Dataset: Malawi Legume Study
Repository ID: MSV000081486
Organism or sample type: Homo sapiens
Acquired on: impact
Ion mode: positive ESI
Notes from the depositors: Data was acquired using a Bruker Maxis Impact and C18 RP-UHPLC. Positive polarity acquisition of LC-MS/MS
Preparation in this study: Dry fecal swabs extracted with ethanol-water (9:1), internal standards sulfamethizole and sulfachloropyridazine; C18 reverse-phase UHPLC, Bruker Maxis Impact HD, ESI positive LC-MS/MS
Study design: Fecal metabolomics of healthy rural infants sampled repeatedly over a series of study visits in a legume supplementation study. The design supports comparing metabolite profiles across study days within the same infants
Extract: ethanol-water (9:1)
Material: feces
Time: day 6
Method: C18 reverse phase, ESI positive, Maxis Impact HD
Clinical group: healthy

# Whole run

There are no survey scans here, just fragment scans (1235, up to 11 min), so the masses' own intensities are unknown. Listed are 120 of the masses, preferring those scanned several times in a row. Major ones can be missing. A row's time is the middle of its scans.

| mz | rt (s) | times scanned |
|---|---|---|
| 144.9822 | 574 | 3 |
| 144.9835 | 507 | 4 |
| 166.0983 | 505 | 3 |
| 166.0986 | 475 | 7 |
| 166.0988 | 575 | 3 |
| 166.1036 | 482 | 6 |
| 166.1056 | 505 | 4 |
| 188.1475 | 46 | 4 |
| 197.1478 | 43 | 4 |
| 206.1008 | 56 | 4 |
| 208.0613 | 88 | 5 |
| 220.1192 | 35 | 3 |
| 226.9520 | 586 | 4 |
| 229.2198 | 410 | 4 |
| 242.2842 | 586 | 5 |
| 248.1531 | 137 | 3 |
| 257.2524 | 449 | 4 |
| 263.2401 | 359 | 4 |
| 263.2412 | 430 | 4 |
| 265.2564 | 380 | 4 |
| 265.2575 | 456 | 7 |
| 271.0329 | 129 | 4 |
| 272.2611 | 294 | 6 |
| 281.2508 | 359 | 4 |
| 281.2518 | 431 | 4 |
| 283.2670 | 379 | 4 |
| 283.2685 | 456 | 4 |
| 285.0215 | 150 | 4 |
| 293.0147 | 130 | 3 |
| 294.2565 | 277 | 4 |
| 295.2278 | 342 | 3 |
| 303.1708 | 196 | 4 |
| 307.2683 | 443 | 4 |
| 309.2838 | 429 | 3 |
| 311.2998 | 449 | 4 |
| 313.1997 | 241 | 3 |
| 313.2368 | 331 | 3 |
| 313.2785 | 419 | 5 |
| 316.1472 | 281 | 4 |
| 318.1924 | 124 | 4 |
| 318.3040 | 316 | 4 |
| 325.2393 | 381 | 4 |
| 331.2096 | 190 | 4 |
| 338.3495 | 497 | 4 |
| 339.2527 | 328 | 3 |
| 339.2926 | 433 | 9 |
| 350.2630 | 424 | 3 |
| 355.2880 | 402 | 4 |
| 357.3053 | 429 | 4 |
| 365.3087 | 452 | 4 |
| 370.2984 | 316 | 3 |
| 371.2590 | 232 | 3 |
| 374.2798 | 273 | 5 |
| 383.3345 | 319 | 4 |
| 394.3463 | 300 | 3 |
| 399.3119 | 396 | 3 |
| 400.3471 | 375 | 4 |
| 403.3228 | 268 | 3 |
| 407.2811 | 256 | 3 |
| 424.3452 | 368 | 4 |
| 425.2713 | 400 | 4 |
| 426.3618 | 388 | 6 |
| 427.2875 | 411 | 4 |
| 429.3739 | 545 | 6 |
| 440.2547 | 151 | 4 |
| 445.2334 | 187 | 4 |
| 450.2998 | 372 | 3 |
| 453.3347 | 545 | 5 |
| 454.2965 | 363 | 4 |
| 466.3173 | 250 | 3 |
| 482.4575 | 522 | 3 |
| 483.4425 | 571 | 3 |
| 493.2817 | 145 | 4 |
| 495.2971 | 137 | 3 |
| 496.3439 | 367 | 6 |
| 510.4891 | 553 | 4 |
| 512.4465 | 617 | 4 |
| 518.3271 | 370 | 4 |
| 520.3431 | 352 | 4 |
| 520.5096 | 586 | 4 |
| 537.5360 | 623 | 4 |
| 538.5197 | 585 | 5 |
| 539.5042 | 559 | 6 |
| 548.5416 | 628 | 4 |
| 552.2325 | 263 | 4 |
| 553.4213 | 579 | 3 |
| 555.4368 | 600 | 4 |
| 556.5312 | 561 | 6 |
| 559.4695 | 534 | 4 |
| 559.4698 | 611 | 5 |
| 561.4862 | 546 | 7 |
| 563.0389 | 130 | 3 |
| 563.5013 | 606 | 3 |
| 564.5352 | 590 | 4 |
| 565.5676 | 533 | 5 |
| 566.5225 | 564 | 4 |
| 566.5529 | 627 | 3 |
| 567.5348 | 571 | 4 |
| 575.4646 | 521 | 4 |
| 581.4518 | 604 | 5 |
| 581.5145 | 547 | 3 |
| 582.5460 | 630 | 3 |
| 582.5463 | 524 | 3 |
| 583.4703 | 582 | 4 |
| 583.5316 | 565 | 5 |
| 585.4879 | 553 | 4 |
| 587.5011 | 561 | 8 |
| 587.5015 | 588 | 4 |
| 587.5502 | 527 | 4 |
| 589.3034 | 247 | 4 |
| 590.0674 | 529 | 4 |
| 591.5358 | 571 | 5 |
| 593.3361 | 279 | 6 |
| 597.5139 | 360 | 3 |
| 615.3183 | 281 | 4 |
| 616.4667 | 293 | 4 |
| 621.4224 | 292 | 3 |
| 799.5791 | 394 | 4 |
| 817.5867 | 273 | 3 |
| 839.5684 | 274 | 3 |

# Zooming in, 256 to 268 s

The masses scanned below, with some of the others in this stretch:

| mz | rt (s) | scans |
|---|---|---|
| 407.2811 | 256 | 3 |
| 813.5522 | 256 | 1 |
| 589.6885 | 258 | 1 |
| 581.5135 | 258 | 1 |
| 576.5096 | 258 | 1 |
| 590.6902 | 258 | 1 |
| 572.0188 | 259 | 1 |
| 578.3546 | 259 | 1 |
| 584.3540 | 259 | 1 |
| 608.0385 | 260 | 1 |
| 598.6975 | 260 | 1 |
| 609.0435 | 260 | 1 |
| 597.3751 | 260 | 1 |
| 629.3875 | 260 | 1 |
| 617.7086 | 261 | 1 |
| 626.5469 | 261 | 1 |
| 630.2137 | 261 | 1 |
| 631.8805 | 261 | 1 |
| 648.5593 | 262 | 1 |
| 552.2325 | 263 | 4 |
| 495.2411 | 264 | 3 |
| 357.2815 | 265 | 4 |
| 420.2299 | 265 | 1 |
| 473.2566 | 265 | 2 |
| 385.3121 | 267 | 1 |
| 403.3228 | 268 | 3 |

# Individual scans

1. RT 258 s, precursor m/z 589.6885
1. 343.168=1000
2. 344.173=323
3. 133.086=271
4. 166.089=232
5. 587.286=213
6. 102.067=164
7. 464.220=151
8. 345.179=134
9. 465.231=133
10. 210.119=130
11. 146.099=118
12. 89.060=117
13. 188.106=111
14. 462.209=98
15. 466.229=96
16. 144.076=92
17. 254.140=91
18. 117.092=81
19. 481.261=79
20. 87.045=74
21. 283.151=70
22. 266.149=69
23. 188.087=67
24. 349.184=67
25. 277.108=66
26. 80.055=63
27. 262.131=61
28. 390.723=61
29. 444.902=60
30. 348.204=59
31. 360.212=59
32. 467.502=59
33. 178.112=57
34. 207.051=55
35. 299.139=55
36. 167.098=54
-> Low-mass fragments fit 144.076 C5H10N3O2+, 117.092 C6H13O2+, 89.060 C4H9O2+, 87.045 C4H7O2+. Formula: undetermined. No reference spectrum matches.

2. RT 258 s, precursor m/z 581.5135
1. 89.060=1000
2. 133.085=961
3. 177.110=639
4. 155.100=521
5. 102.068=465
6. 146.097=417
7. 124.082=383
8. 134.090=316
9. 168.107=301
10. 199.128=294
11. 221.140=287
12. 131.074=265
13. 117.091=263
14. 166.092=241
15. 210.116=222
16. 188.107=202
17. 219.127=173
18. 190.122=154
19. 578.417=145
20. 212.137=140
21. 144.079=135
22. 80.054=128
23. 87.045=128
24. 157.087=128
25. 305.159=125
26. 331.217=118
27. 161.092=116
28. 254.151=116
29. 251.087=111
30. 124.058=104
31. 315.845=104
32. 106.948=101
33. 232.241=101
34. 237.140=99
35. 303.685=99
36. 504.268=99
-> Low-mass fragments fit 146.097 C10H12N+, 89.060 C4H9O2+, 87.045 C4H7O2+. Formula: undetermined. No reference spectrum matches.

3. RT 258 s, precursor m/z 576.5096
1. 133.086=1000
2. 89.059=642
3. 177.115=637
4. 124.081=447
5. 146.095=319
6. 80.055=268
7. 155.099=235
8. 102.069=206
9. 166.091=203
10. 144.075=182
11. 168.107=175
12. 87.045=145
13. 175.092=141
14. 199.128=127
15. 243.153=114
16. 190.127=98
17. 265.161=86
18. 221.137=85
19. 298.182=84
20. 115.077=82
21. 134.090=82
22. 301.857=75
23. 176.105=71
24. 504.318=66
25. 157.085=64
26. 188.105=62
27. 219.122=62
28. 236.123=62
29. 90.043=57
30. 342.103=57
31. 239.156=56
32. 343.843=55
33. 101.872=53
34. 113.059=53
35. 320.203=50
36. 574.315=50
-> Low-mass fragments fit 115.077 C6H11O2+, 89.059 C4H9O2+, 87.045 C4H7O2+. Formula: undetermined. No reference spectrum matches.

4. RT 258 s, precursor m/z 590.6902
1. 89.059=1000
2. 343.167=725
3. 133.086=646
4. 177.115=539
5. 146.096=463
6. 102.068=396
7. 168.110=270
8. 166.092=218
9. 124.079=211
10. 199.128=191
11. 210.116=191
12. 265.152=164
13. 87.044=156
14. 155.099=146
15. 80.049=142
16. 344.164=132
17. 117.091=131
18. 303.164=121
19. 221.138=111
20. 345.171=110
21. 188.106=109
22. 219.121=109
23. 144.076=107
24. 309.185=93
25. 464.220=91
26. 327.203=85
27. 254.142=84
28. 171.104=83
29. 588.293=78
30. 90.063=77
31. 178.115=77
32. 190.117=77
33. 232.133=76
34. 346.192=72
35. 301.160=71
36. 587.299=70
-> Low-mass fragments fit 144.076 C5H10N3O2+, 89.059 C4H9O2+, 87.044 C4H7O2+. Formula: undetermined. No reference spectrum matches.

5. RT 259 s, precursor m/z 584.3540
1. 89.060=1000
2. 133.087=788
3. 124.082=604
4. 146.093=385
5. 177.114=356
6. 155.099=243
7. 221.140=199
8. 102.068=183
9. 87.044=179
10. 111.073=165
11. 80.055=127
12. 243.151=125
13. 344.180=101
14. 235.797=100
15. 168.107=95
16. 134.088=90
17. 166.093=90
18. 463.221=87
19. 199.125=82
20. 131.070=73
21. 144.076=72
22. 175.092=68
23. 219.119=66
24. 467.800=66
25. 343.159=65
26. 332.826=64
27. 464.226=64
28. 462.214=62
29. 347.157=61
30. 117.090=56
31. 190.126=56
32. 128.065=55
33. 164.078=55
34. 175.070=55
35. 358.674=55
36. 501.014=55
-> Low-mass fragments fit 144.076 C5H10N3O2+, 89.060 C4H9O2+, 87.044 C4H7O2+. Formula: undetermined. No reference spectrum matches.

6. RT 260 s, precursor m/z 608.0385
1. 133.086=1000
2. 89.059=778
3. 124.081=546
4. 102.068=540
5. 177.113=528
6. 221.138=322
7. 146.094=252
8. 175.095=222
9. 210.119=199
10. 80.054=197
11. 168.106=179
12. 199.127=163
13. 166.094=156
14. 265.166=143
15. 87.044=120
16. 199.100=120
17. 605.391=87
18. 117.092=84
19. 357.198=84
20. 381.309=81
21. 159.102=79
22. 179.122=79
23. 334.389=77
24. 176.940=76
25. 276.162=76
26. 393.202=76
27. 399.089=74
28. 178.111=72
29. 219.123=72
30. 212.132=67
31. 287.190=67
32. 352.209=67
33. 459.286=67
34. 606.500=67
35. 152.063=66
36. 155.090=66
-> Low-mass fragments fit 159.102 C8H15O3+, 89.059 C4H9O2+, 87.044 C4H7O2+. Formula: undetermined. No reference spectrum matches.

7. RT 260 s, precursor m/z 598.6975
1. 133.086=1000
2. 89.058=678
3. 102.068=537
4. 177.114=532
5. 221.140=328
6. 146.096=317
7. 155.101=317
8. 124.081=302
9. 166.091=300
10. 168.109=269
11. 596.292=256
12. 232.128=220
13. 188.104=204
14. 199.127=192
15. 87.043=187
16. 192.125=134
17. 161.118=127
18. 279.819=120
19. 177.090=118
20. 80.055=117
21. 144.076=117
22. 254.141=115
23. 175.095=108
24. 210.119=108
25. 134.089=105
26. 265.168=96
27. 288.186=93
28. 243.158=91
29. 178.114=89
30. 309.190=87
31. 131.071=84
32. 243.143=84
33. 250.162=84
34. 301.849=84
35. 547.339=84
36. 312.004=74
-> Low-mass fragments fit 144.076 C5H10N3O2+, 87.043 C4H7O2+. Formula: undetermined. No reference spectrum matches.

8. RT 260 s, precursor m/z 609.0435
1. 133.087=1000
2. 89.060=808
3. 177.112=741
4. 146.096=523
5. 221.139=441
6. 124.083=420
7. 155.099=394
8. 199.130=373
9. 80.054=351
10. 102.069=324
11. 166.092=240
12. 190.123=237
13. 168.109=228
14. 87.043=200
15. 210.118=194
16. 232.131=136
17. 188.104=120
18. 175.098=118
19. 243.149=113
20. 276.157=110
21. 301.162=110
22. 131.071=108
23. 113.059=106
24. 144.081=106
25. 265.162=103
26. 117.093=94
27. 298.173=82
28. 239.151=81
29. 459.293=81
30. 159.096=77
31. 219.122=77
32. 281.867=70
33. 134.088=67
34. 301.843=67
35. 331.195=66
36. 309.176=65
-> Low-mass fragments fit 144.081 C10H10N+, 133.087 C6H13O3+, 89.060 C4H9O2+, 87.043 C4H7O2+. Formula: undetermined. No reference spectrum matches.

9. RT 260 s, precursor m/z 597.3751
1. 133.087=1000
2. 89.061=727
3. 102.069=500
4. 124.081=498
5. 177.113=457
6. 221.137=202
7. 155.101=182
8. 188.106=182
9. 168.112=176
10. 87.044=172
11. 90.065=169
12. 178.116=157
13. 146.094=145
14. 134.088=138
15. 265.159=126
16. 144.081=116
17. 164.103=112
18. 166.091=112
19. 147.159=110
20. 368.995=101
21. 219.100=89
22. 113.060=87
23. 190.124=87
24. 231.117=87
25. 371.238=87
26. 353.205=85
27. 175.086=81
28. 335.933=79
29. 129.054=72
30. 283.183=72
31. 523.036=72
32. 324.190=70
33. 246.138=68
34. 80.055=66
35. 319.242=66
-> Low-mass fragments fit 147.159 C6H19N4+, 144.081 C10H10N+, 89.061 C4H9O2+, 87.044 C4H7O2+. Formula: undetermined. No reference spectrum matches.

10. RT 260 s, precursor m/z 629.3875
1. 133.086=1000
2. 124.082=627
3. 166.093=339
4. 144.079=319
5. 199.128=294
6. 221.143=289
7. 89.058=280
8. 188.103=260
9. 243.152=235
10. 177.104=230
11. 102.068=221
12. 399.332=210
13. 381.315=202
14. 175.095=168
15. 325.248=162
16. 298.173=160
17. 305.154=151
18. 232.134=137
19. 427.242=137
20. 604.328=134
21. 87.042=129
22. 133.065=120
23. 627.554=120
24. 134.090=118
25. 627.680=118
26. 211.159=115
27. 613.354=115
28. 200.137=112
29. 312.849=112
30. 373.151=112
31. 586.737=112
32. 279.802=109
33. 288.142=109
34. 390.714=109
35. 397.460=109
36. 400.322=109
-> Ion formula probably C33H57O11+. This scan alone may not settle the call. Much of the strong signal is not assigned to this ion.

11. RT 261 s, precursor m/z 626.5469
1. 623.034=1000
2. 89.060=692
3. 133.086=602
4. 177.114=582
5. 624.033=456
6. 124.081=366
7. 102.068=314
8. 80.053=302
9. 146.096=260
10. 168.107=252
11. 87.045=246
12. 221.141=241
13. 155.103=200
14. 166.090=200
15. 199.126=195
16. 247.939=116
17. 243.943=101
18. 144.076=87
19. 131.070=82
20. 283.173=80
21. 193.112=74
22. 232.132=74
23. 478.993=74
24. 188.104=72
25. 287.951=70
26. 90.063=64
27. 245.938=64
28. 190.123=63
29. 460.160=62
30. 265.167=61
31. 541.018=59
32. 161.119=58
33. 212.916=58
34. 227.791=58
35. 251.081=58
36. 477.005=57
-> Low-mass fragments fit 89.060 C4H9O2+, 87.045 C4H7O2+. Formula: undetermined. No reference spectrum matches.

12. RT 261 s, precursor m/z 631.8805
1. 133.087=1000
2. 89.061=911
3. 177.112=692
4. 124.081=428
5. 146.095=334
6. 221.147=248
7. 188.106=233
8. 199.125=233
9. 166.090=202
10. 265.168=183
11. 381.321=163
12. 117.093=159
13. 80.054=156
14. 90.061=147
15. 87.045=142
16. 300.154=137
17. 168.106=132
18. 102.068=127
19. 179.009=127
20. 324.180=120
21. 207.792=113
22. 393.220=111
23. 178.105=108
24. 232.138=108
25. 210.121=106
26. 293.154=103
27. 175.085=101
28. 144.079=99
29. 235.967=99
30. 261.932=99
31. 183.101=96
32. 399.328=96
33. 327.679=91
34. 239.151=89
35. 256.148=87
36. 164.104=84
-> Low-mass fragments fit 89.061 C4H9O2+, 87.045 C4H7O2+. Formula: undetermined. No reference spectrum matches.

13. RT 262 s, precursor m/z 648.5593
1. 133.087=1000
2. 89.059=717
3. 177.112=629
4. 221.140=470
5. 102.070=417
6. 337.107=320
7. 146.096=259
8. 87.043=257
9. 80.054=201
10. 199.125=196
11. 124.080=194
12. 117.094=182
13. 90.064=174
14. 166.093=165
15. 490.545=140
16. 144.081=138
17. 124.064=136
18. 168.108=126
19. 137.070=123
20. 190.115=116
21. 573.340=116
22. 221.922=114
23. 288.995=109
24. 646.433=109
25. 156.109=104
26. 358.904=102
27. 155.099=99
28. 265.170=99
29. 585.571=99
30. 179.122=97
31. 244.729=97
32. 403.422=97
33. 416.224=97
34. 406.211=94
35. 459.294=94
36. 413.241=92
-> Low-mass fragments fit 146.096 C10H12N+, 144.081 C10H10N+, 89.059 C4H9O2+, 87.043 C4H7O2+. Formula: undetermined. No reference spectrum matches.

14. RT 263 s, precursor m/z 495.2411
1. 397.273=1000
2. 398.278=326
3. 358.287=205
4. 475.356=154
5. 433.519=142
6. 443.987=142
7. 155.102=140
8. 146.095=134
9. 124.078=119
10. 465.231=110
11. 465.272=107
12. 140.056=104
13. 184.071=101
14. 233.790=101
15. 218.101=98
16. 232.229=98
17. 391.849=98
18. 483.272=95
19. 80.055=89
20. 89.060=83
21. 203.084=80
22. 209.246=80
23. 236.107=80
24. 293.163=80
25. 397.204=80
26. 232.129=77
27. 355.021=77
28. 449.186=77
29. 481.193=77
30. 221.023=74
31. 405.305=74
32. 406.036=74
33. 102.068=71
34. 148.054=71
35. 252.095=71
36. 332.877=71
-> Ion formula probably C24H40NaO7S+. This scan alone may not settle the call.

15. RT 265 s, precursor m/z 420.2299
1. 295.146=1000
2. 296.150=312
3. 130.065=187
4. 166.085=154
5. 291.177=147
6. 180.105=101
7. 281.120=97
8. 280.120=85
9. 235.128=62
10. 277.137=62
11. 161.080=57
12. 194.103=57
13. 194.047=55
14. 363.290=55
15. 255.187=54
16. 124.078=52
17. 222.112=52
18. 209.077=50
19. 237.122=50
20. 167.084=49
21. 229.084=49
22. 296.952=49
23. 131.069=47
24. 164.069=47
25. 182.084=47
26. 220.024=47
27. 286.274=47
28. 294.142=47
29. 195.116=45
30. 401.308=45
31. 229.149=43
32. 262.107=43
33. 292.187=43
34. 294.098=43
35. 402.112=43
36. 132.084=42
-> Ion formula probably C25H30N3O3+. Estimated probability 0.61.
Annotated peaks: 130.065: C9H8N+; 195.116: C15H15+; 222.112: C12H16NO3+; 237.122: C12H17N2O3+; 255.187: C17H23N2+

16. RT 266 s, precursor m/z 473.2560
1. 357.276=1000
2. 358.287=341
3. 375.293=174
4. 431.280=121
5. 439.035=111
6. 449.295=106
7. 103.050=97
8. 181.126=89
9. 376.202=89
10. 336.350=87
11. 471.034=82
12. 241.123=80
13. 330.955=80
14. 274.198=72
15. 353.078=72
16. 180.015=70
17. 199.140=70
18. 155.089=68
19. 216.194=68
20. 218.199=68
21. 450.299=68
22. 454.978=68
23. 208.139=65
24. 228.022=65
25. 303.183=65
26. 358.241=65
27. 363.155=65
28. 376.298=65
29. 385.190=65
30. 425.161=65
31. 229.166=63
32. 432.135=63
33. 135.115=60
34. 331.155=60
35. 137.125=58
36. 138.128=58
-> The ion is C24H41O7S+. This scan alone may not settle the call. Much of the strong signal is not assigned to this ion.

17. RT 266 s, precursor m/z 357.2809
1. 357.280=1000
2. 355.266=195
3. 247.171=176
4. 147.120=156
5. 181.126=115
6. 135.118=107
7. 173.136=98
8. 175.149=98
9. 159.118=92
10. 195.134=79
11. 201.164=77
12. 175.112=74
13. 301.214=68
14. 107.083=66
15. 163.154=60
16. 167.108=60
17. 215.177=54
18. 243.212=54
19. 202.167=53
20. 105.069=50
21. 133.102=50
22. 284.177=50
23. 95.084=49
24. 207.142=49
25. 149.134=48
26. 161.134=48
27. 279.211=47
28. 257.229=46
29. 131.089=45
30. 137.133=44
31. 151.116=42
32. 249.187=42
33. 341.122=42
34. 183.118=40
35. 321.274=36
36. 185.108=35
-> Ion formula probably C24H37O2+.

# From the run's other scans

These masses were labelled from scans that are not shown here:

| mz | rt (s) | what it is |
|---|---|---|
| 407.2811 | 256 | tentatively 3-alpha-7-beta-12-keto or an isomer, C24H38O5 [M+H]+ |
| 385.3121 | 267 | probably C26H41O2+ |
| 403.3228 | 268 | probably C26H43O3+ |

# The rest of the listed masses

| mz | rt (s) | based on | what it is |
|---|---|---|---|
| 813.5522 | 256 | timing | probably [2M+H]+ of the molecule that gives 407.2811 (tentatively 3-alpha-7-beta-12-keto or an isomer) |
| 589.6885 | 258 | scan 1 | unassigned |
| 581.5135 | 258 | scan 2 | unassigned |
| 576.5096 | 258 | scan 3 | unassigned |
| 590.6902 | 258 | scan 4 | unassigned |
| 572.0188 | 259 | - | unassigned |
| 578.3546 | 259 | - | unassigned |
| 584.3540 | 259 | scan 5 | unassigned |
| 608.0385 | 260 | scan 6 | unassigned |
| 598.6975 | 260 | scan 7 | unassigned |
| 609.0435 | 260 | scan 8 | unassigned |
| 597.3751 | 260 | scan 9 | unassigned |
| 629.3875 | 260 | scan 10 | tentatively C33H57O11+ (the spectrum may be mixed) |
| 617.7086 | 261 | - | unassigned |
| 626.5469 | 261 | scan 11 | unassigned |
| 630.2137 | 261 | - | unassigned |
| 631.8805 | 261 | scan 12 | unassigned |
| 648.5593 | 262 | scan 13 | unassigned |
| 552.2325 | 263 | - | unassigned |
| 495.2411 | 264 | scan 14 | tentatively C24H40NaO7S+ |
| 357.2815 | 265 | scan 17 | tentatively C24H37O2+ |
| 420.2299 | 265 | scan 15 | tentatively C25H30N3O3+ |
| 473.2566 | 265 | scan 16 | probably C24H41O7S+ (the spectrum may be mixed) |

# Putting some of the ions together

- At 256 s, 2 masses probably come from one molecule, tentatively 3-alpha-7-beta-12-keto or an isomer (C24H38O5): 407.2811 [M+H]+ and 813.5522 [2M+H]+.